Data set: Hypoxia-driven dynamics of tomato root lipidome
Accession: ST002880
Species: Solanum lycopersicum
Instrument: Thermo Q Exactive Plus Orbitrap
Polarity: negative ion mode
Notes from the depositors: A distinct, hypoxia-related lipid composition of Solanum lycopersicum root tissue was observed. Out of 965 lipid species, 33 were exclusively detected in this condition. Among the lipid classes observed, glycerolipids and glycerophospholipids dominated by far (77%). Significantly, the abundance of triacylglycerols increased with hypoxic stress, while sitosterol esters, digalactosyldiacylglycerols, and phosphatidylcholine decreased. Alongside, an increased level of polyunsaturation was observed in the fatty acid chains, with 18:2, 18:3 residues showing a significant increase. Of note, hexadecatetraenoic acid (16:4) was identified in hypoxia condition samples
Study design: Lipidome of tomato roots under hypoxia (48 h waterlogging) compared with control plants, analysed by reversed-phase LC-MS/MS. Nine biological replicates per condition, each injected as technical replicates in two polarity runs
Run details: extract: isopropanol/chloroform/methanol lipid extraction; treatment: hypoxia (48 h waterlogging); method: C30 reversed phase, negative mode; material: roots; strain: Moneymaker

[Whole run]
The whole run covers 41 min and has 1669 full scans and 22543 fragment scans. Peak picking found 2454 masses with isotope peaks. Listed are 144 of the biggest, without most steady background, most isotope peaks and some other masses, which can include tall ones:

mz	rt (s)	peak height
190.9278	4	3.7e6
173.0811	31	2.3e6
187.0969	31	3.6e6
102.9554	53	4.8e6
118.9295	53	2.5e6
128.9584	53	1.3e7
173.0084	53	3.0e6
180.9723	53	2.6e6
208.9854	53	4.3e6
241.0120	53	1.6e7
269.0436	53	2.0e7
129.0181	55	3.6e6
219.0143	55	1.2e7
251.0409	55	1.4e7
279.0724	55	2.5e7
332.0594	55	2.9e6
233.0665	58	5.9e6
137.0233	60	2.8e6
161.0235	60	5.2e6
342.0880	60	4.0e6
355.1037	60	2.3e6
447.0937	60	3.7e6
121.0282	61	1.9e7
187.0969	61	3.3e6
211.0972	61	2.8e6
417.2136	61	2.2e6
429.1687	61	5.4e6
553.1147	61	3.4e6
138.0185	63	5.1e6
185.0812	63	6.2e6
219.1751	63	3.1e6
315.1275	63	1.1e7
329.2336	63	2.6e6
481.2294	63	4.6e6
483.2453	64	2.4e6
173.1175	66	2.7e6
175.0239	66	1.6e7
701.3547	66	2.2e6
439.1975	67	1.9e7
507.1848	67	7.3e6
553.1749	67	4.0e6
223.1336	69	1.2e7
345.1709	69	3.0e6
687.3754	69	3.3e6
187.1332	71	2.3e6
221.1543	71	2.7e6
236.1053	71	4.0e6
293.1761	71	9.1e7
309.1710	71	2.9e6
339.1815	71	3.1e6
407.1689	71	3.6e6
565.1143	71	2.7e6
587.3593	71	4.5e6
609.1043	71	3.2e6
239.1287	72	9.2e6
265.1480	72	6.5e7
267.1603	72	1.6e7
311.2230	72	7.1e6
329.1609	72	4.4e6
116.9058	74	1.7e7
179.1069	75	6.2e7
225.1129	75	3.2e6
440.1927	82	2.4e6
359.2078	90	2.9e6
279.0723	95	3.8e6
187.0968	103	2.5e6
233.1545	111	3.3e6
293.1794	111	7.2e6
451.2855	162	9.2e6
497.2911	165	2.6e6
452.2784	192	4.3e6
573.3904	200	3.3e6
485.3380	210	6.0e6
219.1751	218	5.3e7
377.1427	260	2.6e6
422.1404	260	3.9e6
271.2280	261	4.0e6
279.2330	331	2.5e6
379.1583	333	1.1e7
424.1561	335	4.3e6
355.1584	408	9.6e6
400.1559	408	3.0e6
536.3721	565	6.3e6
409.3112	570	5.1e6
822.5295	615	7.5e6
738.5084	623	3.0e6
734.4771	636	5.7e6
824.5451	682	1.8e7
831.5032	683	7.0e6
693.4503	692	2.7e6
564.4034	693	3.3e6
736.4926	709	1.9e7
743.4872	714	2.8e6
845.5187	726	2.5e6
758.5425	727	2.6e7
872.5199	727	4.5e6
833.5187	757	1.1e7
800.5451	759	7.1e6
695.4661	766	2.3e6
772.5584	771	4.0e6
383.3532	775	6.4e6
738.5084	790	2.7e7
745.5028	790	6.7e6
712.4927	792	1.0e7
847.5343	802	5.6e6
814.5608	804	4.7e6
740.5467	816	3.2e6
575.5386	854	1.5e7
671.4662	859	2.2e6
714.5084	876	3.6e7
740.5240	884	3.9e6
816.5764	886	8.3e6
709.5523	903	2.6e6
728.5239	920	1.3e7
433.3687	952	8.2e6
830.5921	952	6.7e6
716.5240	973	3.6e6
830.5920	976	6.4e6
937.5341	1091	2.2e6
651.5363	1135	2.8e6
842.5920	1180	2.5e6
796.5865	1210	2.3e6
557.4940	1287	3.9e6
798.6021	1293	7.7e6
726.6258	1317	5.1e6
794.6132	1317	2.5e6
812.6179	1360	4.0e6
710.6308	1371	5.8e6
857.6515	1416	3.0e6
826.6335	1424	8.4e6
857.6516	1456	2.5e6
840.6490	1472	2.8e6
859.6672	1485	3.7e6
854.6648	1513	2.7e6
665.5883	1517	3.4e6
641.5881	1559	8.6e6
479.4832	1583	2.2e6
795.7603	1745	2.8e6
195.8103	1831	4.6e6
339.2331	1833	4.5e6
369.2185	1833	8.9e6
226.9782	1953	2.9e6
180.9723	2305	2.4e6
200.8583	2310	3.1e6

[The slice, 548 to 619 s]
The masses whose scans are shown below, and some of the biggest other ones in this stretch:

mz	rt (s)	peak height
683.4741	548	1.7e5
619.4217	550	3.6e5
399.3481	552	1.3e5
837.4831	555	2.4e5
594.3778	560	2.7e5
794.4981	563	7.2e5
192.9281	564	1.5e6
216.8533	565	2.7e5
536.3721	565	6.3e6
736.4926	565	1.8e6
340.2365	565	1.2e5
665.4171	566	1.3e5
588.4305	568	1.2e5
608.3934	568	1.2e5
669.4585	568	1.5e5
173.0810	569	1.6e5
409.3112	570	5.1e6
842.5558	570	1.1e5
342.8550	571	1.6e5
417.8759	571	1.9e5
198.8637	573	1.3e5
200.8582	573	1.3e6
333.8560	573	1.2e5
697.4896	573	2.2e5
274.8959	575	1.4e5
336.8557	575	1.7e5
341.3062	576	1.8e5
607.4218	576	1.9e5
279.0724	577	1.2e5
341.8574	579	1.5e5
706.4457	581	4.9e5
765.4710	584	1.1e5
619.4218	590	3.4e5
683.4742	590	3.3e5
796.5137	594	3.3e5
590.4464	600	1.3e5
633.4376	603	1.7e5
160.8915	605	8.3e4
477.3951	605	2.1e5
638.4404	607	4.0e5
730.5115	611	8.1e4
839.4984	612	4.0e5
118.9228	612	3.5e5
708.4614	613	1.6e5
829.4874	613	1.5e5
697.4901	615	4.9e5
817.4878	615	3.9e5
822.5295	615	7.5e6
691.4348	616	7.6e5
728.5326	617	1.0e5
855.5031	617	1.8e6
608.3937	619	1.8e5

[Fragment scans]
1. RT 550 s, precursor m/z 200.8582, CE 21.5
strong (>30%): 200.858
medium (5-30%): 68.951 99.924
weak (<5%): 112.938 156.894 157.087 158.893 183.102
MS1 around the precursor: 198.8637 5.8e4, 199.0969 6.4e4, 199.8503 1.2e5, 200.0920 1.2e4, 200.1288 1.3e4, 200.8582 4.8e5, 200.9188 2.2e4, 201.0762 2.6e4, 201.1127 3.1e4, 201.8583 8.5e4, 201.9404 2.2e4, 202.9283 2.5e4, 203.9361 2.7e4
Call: Likely inorganic or metal-containing ion. Confidence 0.80.

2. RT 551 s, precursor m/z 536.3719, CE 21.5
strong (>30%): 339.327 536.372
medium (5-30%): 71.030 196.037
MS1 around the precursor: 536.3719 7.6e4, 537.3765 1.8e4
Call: Likely the lipid LPE 22:0 (C27H56NO7P, [M-H]-). Confidence 0.72.
Annotated peaks:
  536.372: C27H55NO7P- (precursor)
  339.327: C22H43O2-
  196.037: C5H11NO5P-

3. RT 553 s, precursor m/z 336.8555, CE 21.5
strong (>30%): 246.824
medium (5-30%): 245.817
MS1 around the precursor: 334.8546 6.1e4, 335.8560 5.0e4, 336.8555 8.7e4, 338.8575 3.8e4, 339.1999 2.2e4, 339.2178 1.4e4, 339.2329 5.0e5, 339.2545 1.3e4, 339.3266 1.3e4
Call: Likely inorganic or metal-containing ion. Confidence 0.80.

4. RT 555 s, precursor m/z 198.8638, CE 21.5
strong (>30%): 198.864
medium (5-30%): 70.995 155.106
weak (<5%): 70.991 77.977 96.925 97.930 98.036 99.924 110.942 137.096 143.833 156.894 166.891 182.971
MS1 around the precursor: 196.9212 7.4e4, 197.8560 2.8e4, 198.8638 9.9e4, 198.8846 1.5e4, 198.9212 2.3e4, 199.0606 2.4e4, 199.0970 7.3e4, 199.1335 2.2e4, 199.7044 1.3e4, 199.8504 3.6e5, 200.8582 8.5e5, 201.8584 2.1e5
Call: Likely inorganic or metal-containing ion. Confidence 0.80. The spectrum may be mixed.

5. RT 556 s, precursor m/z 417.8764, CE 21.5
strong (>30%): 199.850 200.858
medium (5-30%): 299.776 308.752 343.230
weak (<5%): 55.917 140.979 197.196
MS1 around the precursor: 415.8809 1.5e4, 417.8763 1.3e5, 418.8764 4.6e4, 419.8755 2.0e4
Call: Likely inorganic or metal-containing ion. Confidence 0.80.

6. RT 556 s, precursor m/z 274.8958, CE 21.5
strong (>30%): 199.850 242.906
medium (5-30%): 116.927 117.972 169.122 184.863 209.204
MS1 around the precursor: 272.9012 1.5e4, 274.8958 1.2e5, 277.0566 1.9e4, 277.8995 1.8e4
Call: Likely inorganic or metal-containing ion. Confidence 0.80.

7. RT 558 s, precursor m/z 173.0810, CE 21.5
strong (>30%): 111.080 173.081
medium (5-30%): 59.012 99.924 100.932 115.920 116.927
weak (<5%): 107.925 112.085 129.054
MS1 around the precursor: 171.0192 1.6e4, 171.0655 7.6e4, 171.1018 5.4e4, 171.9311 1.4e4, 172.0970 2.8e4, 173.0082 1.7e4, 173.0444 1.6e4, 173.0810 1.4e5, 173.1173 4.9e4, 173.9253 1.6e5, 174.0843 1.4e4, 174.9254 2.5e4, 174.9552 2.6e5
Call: Likely inorganic or metal-containing ion. A better scan would help confirm this. Confidence 0.78.

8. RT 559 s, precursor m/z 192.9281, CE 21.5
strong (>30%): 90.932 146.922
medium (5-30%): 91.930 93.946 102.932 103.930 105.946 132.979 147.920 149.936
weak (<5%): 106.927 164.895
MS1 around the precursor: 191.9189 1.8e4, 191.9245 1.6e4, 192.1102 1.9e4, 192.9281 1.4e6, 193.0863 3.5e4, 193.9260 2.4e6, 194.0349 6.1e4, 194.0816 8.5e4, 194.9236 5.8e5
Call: Likely inorganic or metal-containing ion. Confidence 0.80.

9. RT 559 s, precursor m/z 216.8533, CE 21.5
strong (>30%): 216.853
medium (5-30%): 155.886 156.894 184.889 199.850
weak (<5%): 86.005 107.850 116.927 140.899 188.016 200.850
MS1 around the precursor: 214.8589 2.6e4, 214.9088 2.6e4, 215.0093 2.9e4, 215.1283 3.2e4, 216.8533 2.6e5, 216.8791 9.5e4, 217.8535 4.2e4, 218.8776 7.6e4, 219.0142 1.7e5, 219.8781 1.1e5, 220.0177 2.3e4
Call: Likely inorganic or metal-containing ion. Confidence 0.80.

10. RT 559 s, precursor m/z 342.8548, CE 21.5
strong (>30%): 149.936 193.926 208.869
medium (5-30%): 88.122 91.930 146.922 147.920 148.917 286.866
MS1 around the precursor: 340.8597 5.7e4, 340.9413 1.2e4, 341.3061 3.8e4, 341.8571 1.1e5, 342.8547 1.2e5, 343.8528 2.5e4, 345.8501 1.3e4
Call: Likely inorganic or metal-containing ion. Confidence 0.80.

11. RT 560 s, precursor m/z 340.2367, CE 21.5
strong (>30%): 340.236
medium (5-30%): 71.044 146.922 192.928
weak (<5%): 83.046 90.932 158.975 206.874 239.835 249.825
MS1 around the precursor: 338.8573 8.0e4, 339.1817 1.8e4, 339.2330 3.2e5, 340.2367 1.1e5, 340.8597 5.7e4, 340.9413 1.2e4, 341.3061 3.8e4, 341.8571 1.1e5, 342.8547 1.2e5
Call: Composition C23H31O2-; not identified further. What was isolated is the M+1 isotope of that ion.

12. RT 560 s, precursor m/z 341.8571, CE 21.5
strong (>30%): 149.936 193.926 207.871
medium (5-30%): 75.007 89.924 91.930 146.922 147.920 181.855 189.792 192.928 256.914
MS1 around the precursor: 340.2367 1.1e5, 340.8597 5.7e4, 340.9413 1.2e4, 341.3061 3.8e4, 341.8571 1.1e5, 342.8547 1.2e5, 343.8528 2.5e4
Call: Likely inorganic or metal-containing ion. Confidence 0.80.

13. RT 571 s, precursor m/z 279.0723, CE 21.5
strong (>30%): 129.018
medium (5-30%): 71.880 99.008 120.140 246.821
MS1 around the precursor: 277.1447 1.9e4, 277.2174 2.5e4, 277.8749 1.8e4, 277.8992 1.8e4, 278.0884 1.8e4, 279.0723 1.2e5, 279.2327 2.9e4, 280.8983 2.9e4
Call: Composition C10H15O9-; not identified further. A better scan would help confirm this.

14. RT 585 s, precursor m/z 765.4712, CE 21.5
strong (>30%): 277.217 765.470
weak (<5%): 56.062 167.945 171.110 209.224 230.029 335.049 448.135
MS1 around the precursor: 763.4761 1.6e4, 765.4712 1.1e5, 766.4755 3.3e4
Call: Best ion formula, uncertain: C42H70O10P-.
Annotated peaks:
  765.470: C42H70O10P- (precursor)
  277.217: C18H29O2-

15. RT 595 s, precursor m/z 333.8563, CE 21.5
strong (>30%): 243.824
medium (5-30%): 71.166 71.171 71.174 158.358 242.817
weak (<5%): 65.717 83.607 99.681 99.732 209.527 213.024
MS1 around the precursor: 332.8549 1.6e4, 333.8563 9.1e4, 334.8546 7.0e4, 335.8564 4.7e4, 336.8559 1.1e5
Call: Likely inorganic or metal-containing ion. A better scan would help confirm this. Confidence 0.78.

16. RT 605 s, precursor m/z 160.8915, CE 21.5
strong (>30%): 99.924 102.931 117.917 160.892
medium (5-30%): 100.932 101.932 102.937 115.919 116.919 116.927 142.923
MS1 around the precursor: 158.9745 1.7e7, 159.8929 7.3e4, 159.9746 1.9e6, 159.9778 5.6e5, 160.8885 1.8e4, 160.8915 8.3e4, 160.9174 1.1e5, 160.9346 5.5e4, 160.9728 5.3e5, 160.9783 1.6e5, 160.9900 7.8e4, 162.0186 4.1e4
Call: Likely inorganic or metal-containing ion. Confidence 0.80. The spectrum may be mixed.

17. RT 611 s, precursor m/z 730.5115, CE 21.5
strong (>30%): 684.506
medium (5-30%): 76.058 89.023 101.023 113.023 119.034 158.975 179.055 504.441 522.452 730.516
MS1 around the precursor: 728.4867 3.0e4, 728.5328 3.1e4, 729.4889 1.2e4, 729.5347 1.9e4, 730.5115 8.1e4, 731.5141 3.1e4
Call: Composition C39H72NO11-; not identified further. Confidence 0.96. Class: Sphingolipids.
Annotated peaks:
  730.516: C39H72NO11- (precursor)
  684.506: C38H70NO9- (CH2O2 lost)
  522.452: C32H60NO4-
  504.441: C32H58NO3-
  179.055: C6H11O6-

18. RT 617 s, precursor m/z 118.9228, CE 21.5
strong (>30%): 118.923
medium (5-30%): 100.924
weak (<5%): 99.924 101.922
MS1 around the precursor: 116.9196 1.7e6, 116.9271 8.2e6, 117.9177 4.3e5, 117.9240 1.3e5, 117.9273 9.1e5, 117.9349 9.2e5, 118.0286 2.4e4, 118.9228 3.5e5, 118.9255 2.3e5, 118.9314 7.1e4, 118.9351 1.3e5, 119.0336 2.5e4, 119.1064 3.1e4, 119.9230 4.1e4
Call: Likely inorganic or metal-containing ion. Confidence 0.80. The spectrum may be mixed.

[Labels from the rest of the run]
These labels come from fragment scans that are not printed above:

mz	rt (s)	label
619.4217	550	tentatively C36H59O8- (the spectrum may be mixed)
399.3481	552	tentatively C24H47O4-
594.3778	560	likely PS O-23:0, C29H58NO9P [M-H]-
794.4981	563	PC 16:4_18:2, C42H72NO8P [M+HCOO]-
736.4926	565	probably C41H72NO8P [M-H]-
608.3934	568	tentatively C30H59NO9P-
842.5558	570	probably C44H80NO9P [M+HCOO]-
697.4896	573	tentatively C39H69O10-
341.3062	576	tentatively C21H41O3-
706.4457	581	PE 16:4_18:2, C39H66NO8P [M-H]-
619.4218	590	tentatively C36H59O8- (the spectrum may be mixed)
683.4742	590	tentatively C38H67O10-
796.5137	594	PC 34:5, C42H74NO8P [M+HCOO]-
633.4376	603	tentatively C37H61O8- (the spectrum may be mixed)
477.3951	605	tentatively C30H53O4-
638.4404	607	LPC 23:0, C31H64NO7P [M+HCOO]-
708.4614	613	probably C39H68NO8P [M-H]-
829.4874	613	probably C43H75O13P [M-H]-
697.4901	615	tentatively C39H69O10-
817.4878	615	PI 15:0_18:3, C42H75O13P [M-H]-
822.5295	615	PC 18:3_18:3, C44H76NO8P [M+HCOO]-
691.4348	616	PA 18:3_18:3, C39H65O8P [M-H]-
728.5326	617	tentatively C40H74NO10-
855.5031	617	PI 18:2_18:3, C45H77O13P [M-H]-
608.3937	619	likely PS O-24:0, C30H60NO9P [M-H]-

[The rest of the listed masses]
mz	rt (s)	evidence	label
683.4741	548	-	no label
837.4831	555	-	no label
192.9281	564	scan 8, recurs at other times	probably an inorganic or metal-containing ion (perhaps background, or a peak's tail)
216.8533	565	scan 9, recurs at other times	probably an inorganic or metal-containing ion (perhaps background, or a peak's tail)
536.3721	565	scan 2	likely LPE 22:0, C27H56NO7P [M-H]-
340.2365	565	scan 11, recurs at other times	perhaps an isotope peak of C23H31O2- (perhaps background, or a peak's tail)
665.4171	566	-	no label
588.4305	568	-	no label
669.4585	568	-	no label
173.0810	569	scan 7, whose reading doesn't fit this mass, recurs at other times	no label (perhaps background, or a peak's tail)
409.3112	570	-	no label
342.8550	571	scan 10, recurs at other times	probably an inorganic or metal-containing ion (perhaps background, or a peak's tail)
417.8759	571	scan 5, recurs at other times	probably an inorganic or metal-containing ion (perhaps background, or a peak's tail)
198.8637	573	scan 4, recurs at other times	probably an inorganic or metal-containing ion (perhaps background, or a peak's tail)
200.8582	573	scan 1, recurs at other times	probably an inorganic or metal-containing ion (perhaps background, or a peak's tail)
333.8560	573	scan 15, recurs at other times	probably an inorganic or metal-containing ion (perhaps background, or a peak's tail)
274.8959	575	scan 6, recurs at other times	probably an inorganic or metal-containing ion (perhaps background, or a peak's tail)
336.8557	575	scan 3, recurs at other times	probably an inorganic or metal-containing ion (perhaps background, or a peak's tail)
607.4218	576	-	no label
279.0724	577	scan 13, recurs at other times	probably C10H15O9- (perhaps background, or a peak's tail)
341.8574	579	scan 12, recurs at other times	probably an inorganic or metal-containing ion (perhaps background, or a peak's tail)
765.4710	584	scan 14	tentatively C42H70O10P-
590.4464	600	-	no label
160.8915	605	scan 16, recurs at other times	probably an inorganic or metal-containing ion (perhaps background, or a peak's tail)
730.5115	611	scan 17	C39H72NO11-
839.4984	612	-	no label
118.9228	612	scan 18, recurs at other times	probably an inorganic or metal-containing ion (perhaps background, or a peak's tail)